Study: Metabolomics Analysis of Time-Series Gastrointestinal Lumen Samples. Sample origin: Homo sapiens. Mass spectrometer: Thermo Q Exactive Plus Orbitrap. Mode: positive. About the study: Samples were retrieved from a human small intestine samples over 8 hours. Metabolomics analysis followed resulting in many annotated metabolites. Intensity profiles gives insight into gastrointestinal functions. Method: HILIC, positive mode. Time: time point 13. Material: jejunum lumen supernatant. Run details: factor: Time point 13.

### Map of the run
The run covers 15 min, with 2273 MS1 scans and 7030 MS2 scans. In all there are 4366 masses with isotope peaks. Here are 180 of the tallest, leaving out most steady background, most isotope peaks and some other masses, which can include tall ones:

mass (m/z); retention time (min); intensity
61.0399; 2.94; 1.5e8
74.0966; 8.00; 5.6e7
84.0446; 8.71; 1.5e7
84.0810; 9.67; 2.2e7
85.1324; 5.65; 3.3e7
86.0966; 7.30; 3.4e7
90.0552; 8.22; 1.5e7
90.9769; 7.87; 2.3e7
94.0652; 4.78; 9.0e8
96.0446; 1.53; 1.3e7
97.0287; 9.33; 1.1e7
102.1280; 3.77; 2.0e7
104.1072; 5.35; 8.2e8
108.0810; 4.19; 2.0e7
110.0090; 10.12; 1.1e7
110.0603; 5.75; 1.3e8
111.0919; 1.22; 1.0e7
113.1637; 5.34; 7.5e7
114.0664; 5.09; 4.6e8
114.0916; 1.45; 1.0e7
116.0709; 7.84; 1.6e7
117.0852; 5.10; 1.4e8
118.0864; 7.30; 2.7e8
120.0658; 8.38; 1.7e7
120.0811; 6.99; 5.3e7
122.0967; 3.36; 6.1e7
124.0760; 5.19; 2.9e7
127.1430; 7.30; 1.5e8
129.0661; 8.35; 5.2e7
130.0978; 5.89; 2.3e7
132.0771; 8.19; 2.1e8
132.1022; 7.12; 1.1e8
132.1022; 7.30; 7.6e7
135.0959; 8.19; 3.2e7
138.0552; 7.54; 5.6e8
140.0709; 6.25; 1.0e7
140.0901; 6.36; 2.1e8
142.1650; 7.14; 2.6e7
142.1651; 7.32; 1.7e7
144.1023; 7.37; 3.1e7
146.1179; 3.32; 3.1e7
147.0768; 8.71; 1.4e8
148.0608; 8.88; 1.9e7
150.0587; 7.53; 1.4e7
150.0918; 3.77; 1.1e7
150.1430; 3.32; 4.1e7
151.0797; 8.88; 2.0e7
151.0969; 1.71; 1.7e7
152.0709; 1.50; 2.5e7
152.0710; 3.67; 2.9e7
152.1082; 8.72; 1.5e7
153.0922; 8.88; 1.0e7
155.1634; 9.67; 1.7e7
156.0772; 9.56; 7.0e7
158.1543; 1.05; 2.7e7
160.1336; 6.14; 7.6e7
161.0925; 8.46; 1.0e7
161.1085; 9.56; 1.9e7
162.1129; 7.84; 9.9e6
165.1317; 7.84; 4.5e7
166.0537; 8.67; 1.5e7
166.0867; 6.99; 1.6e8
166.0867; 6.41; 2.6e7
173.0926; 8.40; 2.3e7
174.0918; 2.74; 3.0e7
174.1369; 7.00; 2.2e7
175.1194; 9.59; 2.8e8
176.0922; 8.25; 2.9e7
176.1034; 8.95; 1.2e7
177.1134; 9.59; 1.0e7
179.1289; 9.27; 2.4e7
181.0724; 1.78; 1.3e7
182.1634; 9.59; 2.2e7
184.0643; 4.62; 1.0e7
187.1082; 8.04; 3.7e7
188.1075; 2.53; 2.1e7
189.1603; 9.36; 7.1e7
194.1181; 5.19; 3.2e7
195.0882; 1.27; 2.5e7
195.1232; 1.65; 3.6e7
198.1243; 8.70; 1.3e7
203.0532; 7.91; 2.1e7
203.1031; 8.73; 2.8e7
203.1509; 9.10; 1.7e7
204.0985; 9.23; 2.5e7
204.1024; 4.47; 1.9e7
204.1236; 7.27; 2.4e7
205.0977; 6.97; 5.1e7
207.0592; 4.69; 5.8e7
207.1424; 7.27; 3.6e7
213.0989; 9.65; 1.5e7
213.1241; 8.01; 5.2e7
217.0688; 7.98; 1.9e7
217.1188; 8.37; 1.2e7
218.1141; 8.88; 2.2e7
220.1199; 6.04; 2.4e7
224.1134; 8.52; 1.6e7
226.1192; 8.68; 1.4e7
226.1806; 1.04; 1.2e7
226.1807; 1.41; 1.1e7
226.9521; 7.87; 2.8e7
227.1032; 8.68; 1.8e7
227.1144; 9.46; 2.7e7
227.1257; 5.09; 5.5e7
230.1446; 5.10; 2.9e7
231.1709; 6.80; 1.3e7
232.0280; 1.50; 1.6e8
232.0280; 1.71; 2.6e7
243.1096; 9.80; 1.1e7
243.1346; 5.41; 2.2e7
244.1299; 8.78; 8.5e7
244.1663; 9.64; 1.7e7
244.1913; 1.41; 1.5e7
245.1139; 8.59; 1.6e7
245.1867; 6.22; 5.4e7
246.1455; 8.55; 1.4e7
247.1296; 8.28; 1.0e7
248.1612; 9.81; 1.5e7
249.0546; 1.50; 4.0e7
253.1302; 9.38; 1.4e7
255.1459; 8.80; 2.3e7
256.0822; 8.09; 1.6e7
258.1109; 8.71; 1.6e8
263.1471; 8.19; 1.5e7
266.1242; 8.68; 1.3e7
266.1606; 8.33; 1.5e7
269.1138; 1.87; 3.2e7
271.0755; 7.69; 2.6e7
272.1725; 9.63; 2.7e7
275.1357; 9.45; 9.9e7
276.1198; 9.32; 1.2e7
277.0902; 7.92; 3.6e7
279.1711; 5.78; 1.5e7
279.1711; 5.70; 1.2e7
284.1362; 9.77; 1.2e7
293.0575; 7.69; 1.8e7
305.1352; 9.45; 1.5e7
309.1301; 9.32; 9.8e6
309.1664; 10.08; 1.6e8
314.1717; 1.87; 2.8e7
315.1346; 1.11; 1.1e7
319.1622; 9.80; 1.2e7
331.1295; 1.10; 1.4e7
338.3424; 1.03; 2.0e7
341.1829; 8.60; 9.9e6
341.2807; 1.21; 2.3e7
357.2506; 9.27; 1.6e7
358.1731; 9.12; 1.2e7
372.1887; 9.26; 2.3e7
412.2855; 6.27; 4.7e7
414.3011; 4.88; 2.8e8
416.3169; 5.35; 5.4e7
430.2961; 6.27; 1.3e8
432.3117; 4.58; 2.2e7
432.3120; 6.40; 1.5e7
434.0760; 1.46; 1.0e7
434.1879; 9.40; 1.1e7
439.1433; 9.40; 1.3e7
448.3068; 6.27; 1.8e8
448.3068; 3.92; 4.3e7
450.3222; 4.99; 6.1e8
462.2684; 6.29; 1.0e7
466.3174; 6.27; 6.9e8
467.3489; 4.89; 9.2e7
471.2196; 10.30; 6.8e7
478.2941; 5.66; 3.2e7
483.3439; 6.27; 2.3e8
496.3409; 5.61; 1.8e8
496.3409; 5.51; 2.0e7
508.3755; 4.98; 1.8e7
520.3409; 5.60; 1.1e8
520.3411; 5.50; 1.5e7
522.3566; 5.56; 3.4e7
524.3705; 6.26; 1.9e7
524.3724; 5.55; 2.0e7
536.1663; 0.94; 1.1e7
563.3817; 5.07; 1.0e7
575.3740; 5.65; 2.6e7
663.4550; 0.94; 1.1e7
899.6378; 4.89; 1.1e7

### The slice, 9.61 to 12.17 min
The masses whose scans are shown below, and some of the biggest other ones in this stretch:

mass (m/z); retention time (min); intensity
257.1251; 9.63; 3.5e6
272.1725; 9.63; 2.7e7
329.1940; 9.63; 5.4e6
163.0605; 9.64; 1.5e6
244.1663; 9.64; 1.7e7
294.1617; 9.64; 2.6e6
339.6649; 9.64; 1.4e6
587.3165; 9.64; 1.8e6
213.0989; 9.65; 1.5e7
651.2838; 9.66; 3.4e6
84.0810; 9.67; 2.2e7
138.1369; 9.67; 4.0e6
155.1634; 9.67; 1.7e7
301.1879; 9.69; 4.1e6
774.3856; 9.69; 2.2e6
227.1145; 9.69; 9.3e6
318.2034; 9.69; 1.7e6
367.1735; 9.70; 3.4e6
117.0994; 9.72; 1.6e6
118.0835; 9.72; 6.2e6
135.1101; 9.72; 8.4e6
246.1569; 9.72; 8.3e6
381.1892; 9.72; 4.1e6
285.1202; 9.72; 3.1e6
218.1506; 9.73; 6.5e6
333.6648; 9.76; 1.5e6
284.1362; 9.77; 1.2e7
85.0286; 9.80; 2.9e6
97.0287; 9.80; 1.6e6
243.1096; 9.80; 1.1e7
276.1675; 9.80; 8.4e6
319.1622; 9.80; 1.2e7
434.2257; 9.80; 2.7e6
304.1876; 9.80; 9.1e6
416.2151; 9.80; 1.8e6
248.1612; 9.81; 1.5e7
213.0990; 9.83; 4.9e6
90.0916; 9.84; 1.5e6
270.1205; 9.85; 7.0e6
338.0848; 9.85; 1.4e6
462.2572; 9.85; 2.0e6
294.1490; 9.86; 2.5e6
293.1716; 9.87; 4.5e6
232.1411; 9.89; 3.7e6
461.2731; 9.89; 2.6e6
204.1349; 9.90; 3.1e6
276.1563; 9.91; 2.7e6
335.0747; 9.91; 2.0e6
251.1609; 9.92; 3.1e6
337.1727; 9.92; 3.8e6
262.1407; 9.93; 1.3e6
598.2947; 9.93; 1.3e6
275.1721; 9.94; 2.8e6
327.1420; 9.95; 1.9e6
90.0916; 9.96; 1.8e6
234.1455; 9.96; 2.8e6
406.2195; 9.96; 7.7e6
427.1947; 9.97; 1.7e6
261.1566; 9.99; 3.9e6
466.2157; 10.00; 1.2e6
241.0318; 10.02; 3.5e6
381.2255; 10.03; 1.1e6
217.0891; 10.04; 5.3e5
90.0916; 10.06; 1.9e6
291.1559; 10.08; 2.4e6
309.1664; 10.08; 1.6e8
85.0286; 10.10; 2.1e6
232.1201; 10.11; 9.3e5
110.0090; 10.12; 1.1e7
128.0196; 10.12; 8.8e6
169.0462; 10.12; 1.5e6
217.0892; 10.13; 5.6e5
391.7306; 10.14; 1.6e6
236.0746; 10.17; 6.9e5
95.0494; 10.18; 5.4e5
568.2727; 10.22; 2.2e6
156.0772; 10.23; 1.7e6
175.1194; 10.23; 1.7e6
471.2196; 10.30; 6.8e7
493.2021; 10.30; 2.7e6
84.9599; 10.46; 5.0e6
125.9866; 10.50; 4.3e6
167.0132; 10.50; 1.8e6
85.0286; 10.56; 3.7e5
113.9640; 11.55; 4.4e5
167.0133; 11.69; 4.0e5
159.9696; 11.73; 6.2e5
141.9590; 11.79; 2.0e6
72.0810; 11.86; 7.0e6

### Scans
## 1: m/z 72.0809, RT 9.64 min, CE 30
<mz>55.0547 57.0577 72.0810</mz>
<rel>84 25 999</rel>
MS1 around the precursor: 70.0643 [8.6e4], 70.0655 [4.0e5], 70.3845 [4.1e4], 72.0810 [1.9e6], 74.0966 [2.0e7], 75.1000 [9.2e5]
Composition C4H10N+; not identified further. Possibly formed in the source.
Annotated peaks: m/z 72.0810 precursor | m/z 55.0547 C4H7+ (loss of NH3)

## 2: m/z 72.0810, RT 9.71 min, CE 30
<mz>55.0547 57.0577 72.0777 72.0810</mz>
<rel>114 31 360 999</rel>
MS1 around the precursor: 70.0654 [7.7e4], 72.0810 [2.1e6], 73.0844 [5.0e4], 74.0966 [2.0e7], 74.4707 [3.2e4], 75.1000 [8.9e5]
Composition C4H10N+; not identified further. Possibly formed in the source.
Annotated peaks: m/z 72.0810 precursor | m/z 55.0547 C4H7+ (loss of NH3)

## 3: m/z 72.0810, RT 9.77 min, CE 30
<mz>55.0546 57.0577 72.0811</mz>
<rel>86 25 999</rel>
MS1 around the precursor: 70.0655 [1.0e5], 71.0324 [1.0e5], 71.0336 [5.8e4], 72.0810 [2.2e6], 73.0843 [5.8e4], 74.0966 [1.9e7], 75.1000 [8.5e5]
Composition C4H10N+; not identified further. Possibly formed in the source.
Annotated peaks: m/z 72.0811 precursor | m/z 55.0546 C4H7+ (loss of NH3)

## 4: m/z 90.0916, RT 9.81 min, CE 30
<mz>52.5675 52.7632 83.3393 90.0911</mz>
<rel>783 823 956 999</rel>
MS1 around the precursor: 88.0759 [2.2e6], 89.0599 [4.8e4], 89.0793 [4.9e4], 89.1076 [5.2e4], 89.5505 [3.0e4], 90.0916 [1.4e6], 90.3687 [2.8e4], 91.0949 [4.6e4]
Composition C4H12NO+; not identified further. A better scan would help confirm this. Much of the strong signal is not assigned to this ion.

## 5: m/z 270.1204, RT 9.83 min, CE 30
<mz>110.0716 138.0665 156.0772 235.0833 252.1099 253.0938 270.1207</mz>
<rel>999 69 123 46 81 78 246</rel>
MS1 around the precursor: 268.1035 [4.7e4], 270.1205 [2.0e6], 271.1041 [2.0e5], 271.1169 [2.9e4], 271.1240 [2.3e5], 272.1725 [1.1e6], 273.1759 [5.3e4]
Tentatively Histidinyl-Asparagine, NC(=O)CC(NC(=O)C(N)Cc1cnc[nH]1)C(=O)O or a related isomer (C10H15N5O4, [M+H]+).
Structure candidates for C10H15N5O4 [M+H]+, most likely first: 0.07 Histidinyl-Asparagine, NC(=O)CC(NC(=O)C(N)Cc1cnc[nH]1)C(=O)O | 0.06 Asparaginyl-Histidine, NC(=O)CC(N)C(=O)NC(Cc1c[nH]cn1)C(=O)O | 0.87 none of these
Annotated peaks: m/z 270.1207 precursor | m/z 253.0938 C10H13N4O4+ (loss of NH3) | m/z 252.1099 C10H14N5O3+ (loss of H2O) | m/z 235.0833 C10H11N4O3+ (loss of H2O + NH3) | m/z 156.0772 C6H10N3O2+ | m/z 138.0665 C6H8N3O+ | m/z 110.0716 C5H8N3+

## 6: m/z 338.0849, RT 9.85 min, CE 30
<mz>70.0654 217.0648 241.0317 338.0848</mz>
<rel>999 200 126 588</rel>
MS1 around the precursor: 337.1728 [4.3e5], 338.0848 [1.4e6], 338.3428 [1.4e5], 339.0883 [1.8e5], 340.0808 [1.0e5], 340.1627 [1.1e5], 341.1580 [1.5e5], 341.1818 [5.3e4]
Best ion formula, uncertain: C11H20N3O5S2+. Class: Carboxylic acids and derivatives.
Structure candidates for C11H19N3O5S2 [M+H]+, most likely first: 0.17 NC(CSSCC(NC(=O)C1CCCN1)C(=O)O)C(=O)O (in silico) | 0.83 none of these
Annotated peaks: m/z 338.0848 precursor | m/z 241.0317 C6H13N2O4S2+ (loss of C5H7NO) | m/z 217.0648 C8H13N2O3S+ | m/z 70.0654 C4H8N+

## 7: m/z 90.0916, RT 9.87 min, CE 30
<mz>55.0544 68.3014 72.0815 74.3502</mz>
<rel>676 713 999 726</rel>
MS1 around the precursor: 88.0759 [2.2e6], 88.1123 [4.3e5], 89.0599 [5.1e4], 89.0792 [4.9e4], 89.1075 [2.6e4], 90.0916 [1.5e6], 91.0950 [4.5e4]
C4H12NO+; most likely C4H11NO as [M+H]+. No structure assigned. A better scan would help confirm this.
Structure candidates for C4H11NO [M+H]+, most likely first: 0.31 Dimethylethanolamine, CN(C)CCO | 0.09 2-aminobutan-1-ol, CCC(N)CO | 0.04 3-aminobutan-1-ol, CC(N)CCO | 0.56 none of these
Annotated peaks: m/z 72.0815 C4H10N+ (loss of H2O) | m/z 55.0544 C4H7+ (loss of H2O + NH3)

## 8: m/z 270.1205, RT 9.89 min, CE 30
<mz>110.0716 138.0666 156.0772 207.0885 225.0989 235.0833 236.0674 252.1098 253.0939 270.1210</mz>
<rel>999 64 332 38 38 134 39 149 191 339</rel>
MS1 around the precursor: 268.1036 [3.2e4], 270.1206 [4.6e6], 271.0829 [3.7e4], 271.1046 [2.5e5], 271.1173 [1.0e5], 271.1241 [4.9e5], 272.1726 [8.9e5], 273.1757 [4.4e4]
Tentatively Histidinyl-Asparagine, NC(=O)CC(NC(=O)C(N)Cc1cnc[nH]1)C(=O)O or a related isomer (C10H15N5O4, [M+H]+). Class: Carboxylic acids and derivatives.
Structure candidates for C10H15N5O4 [M+H]+, most likely first: 0.07 Histidinyl-Asparagine, NC(=O)CC(NC(=O)C(N)Cc1cnc[nH]1)C(=O)O | 0.06 Asparaginyl-Histidine, NC(=O)CC(N)C(=O)NC(Cc1c[nH]cn1)C(=O)O | 0.87 none of these
Annotated peaks: m/z 270.1210 precursor | m/z 253.0939 C10H13N4O4+ (loss of NH3) | m/z 252.1098 C10H14N5O3+ (loss of H2O) | m/z 235.0833 C10H11N4O3+ (loss of H2O + NH3) | m/z 156.0772 C6H10N3O2+ | m/z 138.0666 C6H8N3O+ | m/z 110.0716 C5H8N3+

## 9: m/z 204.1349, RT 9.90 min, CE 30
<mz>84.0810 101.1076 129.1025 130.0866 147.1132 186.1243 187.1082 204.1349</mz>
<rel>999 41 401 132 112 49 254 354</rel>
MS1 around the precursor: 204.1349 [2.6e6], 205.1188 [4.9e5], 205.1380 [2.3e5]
Tentatively GK dipeptide, NCCCCC(NC(=O)CN)C(=O)O or a related isomer (C8H17N3O3, [M+H]+). Class: Carboxylic acids and derivatives.
Annotated peaks: m/z 204.1349 precursor | m/z 187.1082 C8H15N2O3+ (loss of NH3) | m/z 186.1243 C8H16N3O2+ (loss of H2O) | m/z 147.1132 C6H15N2O2+ (loss of C2H3NO) | m/z 130.0866 C6H12NO2+ (loss of C2H6N2O) | m/z 129.1025 C6H13N2O+ (loss of C2H5NO2) | m/z 101.1076 C5H13N2+ | m/z 84.0810 C5H10N+

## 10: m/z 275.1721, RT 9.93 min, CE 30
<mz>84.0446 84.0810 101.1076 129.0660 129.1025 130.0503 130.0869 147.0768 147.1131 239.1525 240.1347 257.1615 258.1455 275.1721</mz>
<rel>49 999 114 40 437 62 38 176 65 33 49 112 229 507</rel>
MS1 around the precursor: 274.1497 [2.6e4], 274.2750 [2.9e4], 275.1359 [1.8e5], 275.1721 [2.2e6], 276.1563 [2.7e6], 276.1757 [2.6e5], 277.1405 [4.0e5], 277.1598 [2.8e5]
Tentatively Lys-Gln, NCCCCC(N)C(=O)NC(CCC(N)=O)C(=O)O or a related isomer (C11H22N4O4, [M+H]+). Class: Carboxylic acids and derivatives.
Annotated peaks: m/z 275.1721 precursor | m/z 258.1455 C11H20N3O4+ (loss of NH3) | m/z 257.1615 C11H21N4O3+ (loss of H2O) | m/z 240.1347 C11H18N3O3+ (loss of H2O + NH3) | m/z 147.1131 C6H15N2O2+ | m/z 147.0768 C5H11N2O3+ | m/z 130.0503 C5H8NO3+ | m/z 129.1025 C6H13N2O+ | m/z 101.1076 C5H13N2+ | m/z 84.0810 C5H10N+ | m/z 84.0446 C4H6NO+

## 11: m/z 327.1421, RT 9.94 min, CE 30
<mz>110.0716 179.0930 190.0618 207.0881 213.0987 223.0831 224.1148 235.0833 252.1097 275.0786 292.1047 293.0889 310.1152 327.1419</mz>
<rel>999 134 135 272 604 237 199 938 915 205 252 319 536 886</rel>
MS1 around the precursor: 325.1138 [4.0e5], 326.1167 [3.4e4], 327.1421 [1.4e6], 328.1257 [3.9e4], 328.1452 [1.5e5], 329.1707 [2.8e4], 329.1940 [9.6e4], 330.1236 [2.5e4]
[M+H]+ of C12H18N6O5; probably NC(=O)CC(N)C(=O)NC(Cc1cnc[nH]1)C(=O)NCC(=O)O or a near isomer.
Annotated peaks: m/z 327.1419 precursor | m/z 310.1152 C12H16N5O5+ (loss of NH3) | m/z 292.1047 C12H14N5O4+ (loss of H2O + NH3) | m/z 252.1097 C10H14N5O3+ (loss of C2H5NO2) | m/z 235.0833 C10H11N4O3+ (loss of C2H8N2O2) | m/z 224.1148 C9H14N5O2+ | m/z 223.0831 C9H11N4O3+ | m/z 213.0987 C8H13N4O3+ | m/z 207.0881 C9H11N4O2+ | m/z 190.0618 C9H8N3O2+ | m/z 179.0930 C8H11N4O+ | m/z 110.0716 C5H8N3+

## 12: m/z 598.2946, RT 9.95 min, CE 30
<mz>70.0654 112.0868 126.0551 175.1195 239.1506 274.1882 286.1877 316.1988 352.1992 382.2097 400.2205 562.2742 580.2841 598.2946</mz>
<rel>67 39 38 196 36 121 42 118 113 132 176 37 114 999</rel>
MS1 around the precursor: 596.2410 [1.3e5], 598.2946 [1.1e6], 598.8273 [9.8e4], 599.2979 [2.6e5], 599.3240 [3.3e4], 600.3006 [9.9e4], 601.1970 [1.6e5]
C23H44N5O13+; most likely C23H43N5O13 as [M+H]+. No structure assigned.
Annotated peaks: m/z 598.2946 precursor | m/z 580.2841 C23H42N5O12+ (loss of H2O) | m/z 562.2742 C23H40N5O11+ (loss of 2 H2O) | m/z 400.2205 C17H30N5O6+ | m/z 382.2097 C19H30N2O6+• | m/z 352.1992 C18H28N2O5+• | m/z 316.1988 C13H26N5O4+ | m/z 286.1877 C12H24N5O3+ | m/z 274.1882 C11H24N5O3+ | m/z 239.1506 C11H19N4O2+ | m/z 175.1195 C6H15N4O2+ | m/z 126.0551 C6H8NO2+ | m/z 112.0868 C5H10N3+ | m/z 70.0654 C4H8N+

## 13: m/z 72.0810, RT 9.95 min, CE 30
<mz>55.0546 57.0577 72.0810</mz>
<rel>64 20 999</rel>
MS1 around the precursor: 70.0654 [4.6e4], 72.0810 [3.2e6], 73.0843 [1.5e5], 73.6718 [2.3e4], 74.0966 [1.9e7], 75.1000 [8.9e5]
Composition C4H10N+; not identified further. Possibly formed in the source.
Annotated peaks: m/z 72.0810 precursor | m/z 55.0546 C4H7+ (loss of NH3)

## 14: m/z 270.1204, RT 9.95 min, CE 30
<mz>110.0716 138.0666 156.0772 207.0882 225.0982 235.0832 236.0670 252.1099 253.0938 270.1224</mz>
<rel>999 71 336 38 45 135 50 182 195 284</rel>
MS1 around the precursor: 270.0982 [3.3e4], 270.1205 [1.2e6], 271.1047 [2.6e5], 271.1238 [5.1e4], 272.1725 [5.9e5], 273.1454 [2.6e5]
Tentatively Histidinyl-Asparagine, NC(=O)CC(NC(=O)C(N)Cc1cnc[nH]1)C(=O)O or a related isomer (C10H15N5O4, [M+H]+).
Structure candidates for C10H15N5O4 [M+H]+, most likely first: 0.07 Histidinyl-Asparagine, NC(=O)CC(NC(=O)C(N)Cc1cnc[nH]1)C(=O)O | 0.06 Asparaginyl-Histidine, NC(=O)CC(N)C(=O)NC(Cc1c[nH]cn1)C(=O)O | 0.87 none of these
Annotated peaks: m/z 270.1224 precursor | m/z 253.0938 C10H13N4O4+ (loss of NH3) | m/z 252.1099 C10H14N5O3+ (loss of H2O) | m/z 235.0832 C10H11N4O3+ (loss of H2O + NH3) | m/z 225.0982 C9H13N4O3+ (loss of CH3NO) | m/z 156.0772 C6H10N3O2+ | m/z 138.0666 C6H8N3O+ | m/z 110.0716 C5H8N3+

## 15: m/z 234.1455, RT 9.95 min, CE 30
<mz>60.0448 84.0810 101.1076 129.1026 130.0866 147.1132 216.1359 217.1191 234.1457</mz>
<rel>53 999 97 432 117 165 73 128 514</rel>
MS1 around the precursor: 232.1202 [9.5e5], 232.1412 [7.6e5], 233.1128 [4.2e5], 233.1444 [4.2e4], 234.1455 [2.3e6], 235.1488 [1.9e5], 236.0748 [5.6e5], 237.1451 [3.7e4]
[M+H]+ of C9H19N3O4; probably Seryl-lysine, NCCCCC(NC(=O)C(N)CO)C(=O)O or a near isomer.
Annotated peaks: m/z 234.1457 precursor | m/z 217.1191 C9H17N2O4+ (loss of NH3) | m/z 147.1132 C6H15N2O2+ (loss of C3H5NO2) | m/z 130.0866 C6H12NO2+ | m/z 129.1026 C6H13N2O+ | m/z 101.1076 C5H13N2+ | m/z 84.0810 C5H10N+ | m/z 60.0448 C2H6NO+

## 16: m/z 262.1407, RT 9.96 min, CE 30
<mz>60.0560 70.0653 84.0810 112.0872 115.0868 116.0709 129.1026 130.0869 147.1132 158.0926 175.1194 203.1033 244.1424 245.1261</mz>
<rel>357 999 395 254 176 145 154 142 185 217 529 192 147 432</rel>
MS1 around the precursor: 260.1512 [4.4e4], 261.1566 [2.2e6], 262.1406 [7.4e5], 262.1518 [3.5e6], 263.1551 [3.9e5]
C10H20N3O5+; most likely C10H19N3O5 as [M+H]+. No structure assigned. The spectrum may be mixed.
Annotated peaks: m/z 203.1033 C8H15N2O4+ (loss of C2H5NO) | m/z 158.0926 C6H12N3O2+ | m/z 147.1132 C6H15N2O2+ | m/z 130.0869 C6H12NO2+ | m/z 129.1026 C6H13N2O+ | m/z 116.0709 C5H10NO2+ | m/z 115.0868 C5H11N2O+ | m/z 112.0872 C5H10N3+ | m/z 84.0810 C5H10N+ | m/z 70.0653 C4H8N+

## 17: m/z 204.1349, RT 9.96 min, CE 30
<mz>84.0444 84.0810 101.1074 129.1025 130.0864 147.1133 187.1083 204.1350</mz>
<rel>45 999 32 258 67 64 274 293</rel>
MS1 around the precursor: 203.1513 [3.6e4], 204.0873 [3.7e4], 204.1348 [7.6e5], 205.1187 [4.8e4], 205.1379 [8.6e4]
Tentatively GK dipeptide, NCCCCC(NC(=O)CN)C(=O)O or a related isomer (C8H17N3O3, [M+H]+).
Annotated peaks: m/z 204.1350 precursor | m/z 187.1083 C8H15N2O3+ (loss of NH3) | m/z 147.1133 C6H15N2O2+ (loss of C2H3NO) | m/z 130.0864 C6H12NO2+ (loss of C2H6N2O) | m/z 129.1025 C6H13N2O+ (loss of C2H5NO2) | m/z 84.0810 C5H10N+ | m/z 84.0444 C4H6NO+

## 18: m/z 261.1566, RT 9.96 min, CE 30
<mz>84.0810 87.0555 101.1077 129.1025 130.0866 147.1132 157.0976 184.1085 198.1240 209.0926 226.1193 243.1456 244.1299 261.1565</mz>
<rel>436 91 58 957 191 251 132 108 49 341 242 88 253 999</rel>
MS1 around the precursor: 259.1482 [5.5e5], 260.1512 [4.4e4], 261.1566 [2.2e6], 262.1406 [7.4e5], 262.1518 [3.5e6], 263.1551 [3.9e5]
Tentatively Asparaginyl-Lysine, NCCCCC(NC(=O)C(N)CC(N)=O)C(=O)O or a related isomer (C10H20N4O4, [M+H]+). Class: Carboxylic acids and derivatives.
Annotated peaks: m/z 261.1565 precursor | m/z 244.1299 C10H18N3O4+ (loss of NH3) | m/z 243.1456 C10H19N4O3+ (loss of H2O) | m/z 226.1193 C10H16N3O3+ (loss of H2O + NH3) | m/z 198.1240 C9H16N3O2+ (loss of CH5NO2) | m/z 184.1085 C8H14N3O2+ (loss of C2H7NO2) | m/z 157.0976 C7H13N2O2+ | m/z 147.1132 C6H15N2O2+ | m/z 130.0866 C6H12NO2+ | m/z 129.1025 C6H13N2O+ | m/z 101.1077 C5H13N2+ | m/z 87.0555 C3H7N2O+ | m/z 84.0810 C5H10N+

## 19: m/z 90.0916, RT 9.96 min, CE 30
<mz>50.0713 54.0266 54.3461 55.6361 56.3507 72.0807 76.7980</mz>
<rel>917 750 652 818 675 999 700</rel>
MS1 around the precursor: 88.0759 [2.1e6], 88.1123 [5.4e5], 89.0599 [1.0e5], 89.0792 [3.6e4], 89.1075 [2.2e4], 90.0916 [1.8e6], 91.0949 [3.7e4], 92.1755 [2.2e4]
C4H12NO+; most likely C4H11NO as [M+H]+. No structure assigned. Much of the strong signal is not assigned to this ion.

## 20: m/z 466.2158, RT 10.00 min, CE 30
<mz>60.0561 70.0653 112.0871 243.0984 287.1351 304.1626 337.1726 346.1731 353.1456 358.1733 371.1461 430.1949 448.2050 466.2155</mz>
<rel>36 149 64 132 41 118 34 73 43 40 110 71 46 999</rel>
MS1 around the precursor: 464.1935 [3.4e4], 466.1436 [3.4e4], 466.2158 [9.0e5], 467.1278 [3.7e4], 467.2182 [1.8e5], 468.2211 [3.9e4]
C17H32N5O10+; most likely C17H31N5O10 as [M+H]+. No structure assigned.
Structure candidates for C17H31N5O10 [M+H]+, most likely first: 0.10 N=C(N)NCCCC(NCC(=O)C(O)C(O)C(O)CO)C(=O)NC(CCC(=O)O)C(=O)O (in silico) | 0.07 NC(N)=NCCCC(NCC1(O)OCC(O)C(O)C1O)C(=O)NC(CCC(=O)O)C(=O)O (in silico) | 0.83 none of these
Annotated peaks: m/z 466.2155 precursor | m/z 448.2050 C17H30N5O9+ (loss of H2O) | m/z 430.1949 C17H28N5O8+ (loss of 2 H2O) | m/z 371.1461 C16H23N2O8+ | m/z 358.1733 C14H24N5O6+ | m/z 346.1731 C13H24N5O6+ | m/z 337.1726 C12H25N4O7+ | m/z 304.1626 C11H22N5O5+ | m/z 243.0984 C10H15N2O5+ | m/z 112.0871 C5H10N3+ | m/z 70.0653 C4H8N+

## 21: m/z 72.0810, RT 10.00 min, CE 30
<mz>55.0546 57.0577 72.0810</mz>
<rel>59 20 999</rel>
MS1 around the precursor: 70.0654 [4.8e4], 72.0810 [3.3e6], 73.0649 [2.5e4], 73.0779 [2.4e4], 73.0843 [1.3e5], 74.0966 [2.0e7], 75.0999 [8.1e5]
Composition C4H10N+; not identified further. Possibly formed in the source.
Annotated peaks: m/z 72.0810 precursor | m/z 55.0546 C4H7+ (loss of NH3)

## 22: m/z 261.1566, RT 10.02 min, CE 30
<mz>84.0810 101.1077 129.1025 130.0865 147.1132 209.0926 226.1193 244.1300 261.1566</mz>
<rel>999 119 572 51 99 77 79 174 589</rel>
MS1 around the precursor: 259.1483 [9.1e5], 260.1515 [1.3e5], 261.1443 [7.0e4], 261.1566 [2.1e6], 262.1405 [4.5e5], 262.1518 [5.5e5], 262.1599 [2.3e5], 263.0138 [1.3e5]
Tentatively Asparaginyl-Lysine, NCCCCC(NC(=O)C(N)CC(N)=O)C(=O)O or a related isomer (C10H20N4O4, [M+H]+). Class: Carboxylic acids and derivatives.
Annotated peaks: m/z 261.1566 precursor | m/z 244.1300 C10H18N3O4+ (loss of NH3) | m/z 226.1193 C10H16N3O3+ (loss of H2O + NH3) | m/z 147.1132 C6H15N2O2+ | m/z 130.0865 C6H12NO2+ | m/z 129.1025 C6H13N2O+ | m/z 101.1077 C5H13N2+ | m/z 84.0810 C5H10N+

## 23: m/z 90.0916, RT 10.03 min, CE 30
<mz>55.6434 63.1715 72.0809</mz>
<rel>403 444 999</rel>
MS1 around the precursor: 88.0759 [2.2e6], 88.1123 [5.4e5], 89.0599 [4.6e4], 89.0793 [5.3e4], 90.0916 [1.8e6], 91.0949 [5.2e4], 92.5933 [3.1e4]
C4H12NO+; most likely C4H11NO as [M+H]+. No structure assigned. A better scan would help confirm this.
Structure candidates for C4H11NO [M+H]+, most likely first: 0.19 Dimethylethanolamine, CN(C)CCO | 0.03 propan-2-yloxymethanamine, CC(C)OCN | 0.03 2-(ethylamino)ethanol, CCNCCO | 0.75 none of these
Annotated peaks: m/z 72.0809 C4H10N+ (loss of H2O)

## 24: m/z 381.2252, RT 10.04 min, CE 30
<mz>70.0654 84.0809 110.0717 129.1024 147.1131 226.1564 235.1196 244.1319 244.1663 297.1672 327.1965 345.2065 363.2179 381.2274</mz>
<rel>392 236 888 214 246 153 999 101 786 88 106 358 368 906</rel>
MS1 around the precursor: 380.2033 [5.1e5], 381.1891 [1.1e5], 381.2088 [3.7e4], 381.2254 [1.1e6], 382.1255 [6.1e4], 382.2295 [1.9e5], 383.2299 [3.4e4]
Tentatively histidylprolyllysine, NCCCCC(NC(=O)C1CCCN1C(=O)C(N)Cc1cnc[nH]1)C(=O)O or a related isomer (C17H28N6O4, [M+H]+).
Annotated peaks: m/z 381.2274 precursor | m/z 297.1672 C12H21N6O3+ (loss of C5H8O) | m/z 244.1663 C11H22N3O3+ | m/z 244.1319 C13H16N4O+• | m/z 235.1196 C11H15N4O2+ | m/z 226.1564 C11H20N3O2+ | m/z 147.1131 C6H15N2O2+ | m/z 129.1024 C6H13N2O+ | m/z 110.0717 C5H8N3+ | m/z 84.0809 C5H10N+ | m/z 70.0654 C4H8N+

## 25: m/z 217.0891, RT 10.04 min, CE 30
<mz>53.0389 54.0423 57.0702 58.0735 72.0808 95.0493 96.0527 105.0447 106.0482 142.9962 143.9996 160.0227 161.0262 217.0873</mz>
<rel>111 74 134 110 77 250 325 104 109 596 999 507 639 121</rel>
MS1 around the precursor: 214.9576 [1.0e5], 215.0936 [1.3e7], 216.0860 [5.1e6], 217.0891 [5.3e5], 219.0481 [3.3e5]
Probably not a sample metabolite as such: magnesium adduct ion, MgC4H16N3O4Na+.

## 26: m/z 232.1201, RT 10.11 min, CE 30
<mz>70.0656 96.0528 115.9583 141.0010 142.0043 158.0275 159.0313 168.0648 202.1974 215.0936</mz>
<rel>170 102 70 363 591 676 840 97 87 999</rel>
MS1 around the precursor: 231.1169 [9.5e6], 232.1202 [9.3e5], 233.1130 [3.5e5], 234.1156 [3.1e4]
Mass differences fit NH3 to 215.0936. Low-mass fragments fit 70.0656 C4H8N+. Commonly read as 70.0656 (proline immonium), though other structures fit.

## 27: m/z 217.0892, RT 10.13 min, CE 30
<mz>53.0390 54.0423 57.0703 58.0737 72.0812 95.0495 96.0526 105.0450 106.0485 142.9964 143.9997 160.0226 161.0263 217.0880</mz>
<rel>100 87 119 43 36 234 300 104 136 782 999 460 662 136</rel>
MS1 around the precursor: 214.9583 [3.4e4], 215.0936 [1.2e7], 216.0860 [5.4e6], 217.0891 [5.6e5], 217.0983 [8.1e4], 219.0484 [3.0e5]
Probably not a sample metabolite as such: magnesium adduct ion, MgC4H16N3O4Na+.

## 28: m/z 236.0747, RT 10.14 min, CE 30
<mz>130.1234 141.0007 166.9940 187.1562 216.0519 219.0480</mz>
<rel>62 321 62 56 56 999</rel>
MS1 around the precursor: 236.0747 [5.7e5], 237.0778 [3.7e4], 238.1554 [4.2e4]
Composition C12H14NO2S+; not identified further. A better scan would help confirm this.
Annotated peaks: m/z 219.0480 C12H11O2S+ (loss of NH3) | m/z 141.0007 C6H5O2S+ (loss of C6H9N)

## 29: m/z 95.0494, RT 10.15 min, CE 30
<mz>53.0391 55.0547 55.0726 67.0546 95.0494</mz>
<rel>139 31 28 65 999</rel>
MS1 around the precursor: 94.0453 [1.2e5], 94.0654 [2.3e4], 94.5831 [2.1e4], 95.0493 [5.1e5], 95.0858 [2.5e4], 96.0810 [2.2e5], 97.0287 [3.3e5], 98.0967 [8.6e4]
C6H7O+; most likely C6H6O as [M+H]+. No structure assigned.
Structure candidates for C6H6O [M+H]+, most likely first: 0.39 Phenol, Oc1ccccc1 | 0.07 bicyclo[2.2.0]hex-5-en-2-one, O=C1CC2C=CC12 | 0.03 hex-3-en-5-yn-2-one, C#CC=CC(C)=O | 0.51 none of these
Annotated peaks: m/z 95.0494 precursor | m/z 67.0546 C5H7+ (loss of CO) | m/z 53.0391 C4H5+ (loss of C2H2O)

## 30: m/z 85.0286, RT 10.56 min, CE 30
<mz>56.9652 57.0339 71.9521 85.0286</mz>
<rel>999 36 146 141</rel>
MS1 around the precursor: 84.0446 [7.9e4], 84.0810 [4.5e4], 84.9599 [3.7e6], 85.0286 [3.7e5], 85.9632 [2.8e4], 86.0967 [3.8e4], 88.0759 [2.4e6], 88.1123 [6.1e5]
Composition C4H5O2+; not identified further. A better scan would help confirm this. Much of the strong signal is not assigned to this ion. The spectrum may be mixed.

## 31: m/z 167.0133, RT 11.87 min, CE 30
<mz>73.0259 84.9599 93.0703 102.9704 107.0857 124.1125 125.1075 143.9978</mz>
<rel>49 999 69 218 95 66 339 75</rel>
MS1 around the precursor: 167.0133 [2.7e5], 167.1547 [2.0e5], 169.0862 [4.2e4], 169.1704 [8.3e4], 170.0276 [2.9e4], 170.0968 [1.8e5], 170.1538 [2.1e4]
Probably not a sample metabolite as such: calcium adduct ion, CaC5H7N2O2+.

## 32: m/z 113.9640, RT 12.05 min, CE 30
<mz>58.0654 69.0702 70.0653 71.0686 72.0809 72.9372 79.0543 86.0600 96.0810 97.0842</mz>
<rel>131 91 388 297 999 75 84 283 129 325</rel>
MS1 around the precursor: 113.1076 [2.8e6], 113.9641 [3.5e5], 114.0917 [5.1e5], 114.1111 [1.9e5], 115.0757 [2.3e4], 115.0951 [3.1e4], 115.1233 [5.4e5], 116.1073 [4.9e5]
Not annotated. The spectrum may be mixed.

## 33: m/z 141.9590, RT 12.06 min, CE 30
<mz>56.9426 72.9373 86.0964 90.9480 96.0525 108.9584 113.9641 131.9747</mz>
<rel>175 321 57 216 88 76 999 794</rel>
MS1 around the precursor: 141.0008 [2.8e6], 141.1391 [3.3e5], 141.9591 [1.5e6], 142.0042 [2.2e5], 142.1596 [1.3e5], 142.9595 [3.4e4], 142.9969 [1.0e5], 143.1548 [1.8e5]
Reads as inorganic or metal-containing ion.

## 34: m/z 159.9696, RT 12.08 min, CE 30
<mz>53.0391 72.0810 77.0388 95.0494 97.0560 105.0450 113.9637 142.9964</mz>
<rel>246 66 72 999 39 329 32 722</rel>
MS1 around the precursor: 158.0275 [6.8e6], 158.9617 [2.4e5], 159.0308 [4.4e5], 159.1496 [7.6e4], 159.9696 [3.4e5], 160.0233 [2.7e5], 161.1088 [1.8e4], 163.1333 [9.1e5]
Unknown.

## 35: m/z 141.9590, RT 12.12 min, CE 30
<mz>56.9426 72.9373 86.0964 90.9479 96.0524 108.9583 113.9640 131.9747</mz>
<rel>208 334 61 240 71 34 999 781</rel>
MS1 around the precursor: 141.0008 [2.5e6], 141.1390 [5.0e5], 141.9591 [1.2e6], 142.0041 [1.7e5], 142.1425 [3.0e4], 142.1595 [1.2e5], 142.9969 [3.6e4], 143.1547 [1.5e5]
Reads as inorganic or metal-containing ion.

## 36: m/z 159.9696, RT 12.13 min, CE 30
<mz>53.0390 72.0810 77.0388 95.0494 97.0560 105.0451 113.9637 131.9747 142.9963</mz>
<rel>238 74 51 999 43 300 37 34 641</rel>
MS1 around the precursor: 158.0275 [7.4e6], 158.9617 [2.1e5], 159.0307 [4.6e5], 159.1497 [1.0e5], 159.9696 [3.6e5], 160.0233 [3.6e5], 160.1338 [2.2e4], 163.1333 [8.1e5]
Unassigned. The spectrum may be mixed.

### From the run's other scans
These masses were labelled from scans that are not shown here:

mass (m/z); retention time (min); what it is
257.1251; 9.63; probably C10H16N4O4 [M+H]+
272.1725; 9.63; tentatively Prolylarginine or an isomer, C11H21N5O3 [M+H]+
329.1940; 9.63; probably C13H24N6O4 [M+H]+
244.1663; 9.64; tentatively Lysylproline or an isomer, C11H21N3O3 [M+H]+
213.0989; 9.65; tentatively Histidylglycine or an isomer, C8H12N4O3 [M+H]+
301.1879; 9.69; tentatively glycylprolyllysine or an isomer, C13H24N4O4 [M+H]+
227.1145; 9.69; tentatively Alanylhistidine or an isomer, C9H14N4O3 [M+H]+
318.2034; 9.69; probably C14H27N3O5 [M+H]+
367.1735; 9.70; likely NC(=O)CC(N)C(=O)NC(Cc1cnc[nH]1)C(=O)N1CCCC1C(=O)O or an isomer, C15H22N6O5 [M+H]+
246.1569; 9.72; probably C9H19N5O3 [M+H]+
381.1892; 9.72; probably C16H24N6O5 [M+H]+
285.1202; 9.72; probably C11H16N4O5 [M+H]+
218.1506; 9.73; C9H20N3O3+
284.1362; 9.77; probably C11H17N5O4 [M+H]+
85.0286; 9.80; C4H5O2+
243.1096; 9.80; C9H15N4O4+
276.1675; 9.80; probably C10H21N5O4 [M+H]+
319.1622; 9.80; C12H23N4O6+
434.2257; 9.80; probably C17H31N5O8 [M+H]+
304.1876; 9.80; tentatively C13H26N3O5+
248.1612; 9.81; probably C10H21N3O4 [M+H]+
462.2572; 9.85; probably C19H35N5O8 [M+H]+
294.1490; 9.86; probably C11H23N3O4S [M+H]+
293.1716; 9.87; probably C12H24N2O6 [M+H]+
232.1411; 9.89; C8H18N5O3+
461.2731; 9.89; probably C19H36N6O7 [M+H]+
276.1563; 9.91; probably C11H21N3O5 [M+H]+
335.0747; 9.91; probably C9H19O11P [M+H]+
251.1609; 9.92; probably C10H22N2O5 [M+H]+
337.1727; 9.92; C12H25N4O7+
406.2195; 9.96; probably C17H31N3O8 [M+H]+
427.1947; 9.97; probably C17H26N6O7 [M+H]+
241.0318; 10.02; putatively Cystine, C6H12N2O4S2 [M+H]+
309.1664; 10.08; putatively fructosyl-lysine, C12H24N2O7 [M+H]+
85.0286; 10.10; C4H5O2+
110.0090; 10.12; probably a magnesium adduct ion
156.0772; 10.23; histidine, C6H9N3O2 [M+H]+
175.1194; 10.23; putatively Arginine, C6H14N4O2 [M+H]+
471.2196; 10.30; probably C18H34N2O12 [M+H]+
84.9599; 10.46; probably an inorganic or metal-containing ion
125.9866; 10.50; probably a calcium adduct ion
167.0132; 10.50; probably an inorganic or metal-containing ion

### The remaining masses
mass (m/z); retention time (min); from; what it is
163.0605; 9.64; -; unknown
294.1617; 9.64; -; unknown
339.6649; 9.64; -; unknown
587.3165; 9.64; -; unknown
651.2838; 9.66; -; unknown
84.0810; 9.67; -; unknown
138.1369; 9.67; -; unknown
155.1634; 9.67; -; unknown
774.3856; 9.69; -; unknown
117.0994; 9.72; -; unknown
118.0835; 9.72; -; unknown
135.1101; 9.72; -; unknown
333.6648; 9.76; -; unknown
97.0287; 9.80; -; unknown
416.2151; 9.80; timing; probably [M+H-H2O]+ of the molecule that gives 434.2257 (C17H31N5O8)
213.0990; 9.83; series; likely a PEG-type polymer or detergent, one of a series 44.026 Da apart in neutral mass
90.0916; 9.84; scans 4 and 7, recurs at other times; probably C4H11NO [M+H]+ (perhaps background, or a peak's tail)
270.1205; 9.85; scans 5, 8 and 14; tentatively Histidinyl-Asparagine or an isomer, C10H15N5O4 [M+H]+
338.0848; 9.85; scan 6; tentatively C11H20N3O5S2+
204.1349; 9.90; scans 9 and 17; tentatively GK dipeptide or an isomer, C8H17N3O3 [M+H]+
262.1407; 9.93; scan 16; probably C10H19N3O5 [M+H]+ (the spectrum may be mixed)
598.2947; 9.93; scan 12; probably C23H43N5O13 [M+H]+
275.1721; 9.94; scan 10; tentatively Lys-Gln or an isomer, C11H22N4O4 [M+H]+
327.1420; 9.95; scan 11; likely NC(=O)CC(N)C(=O)NC(Cc1cnc[nH]1)C(=O)NCC(=O)O or an isomer, C12H18N6O5 [M+H]+
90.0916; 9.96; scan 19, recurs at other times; probably C4H11NO [M+H]+ (the spectrum may be mixed) (perhaps background, or a peak's tail)
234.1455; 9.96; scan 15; likely Seryl-lysine or an isomer, C9H19N3O4 [M+H]+
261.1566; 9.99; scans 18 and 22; tentatively Asparaginyl-Lysine or an isomer, C10H20N4O4 [M+H]+
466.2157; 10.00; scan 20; probably C17H31N5O10 [M+H]+
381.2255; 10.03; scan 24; tentatively histidylprolyllysine or an isomer, C17H28N6O4 [M+H]+
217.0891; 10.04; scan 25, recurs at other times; probably a magnesium adduct ion (perhaps background, or a peak's tail)
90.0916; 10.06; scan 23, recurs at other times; probably C4H11NO [M+H]+ (perhaps background, or a peak's tail)
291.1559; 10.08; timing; probably [M+H-H2O]+ of the molecule that gives 309.1664 (putatively fructosyl-lysine)
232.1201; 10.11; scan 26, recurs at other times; unknown (perhaps background, or a peak's tail)
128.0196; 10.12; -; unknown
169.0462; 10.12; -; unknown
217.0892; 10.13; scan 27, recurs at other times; probably a magnesium adduct ion (perhaps background, or a peak's tail)
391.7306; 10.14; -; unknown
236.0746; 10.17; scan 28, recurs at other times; probably C12H14NO2S+ (perhaps background, or a peak's tail)
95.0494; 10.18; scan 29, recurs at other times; probably C6H6O [M+H]+ (perhaps background, or a peak's tail)
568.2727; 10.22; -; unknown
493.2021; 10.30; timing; probably [M+Na]+ of the molecule that gives 471.2196 (C18H34N2O12)
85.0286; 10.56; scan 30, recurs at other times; probably C4H5O2+ (the spectrum may be mixed) (perhaps background, or a peak's tail)
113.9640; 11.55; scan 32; unknown
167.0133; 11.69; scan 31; probably a calcium adduct ion
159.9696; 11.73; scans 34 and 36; unknown
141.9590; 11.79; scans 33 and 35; probably an inorganic or metal-containing ion
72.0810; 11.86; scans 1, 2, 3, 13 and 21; C4H10N+

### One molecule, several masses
- At 9.80 min, 2 masses probably come from one molecule, C17H31N5O8: 434.2257 [M+H]+ and 416.2151 [M+H-H2O]+.
- At 10.08 min, 2 masses probably come from one molecule, putatively fructosyl-lysine (C12H24N2O7): 309.1664 [M+H]+ and 291.1559 [M+H-H2O]+.
- At 10.30 min, 2 masses probably come from one molecule, C18H34N2O12: 471.2196 [M+H]+ and 493.2021 [M+Na]+.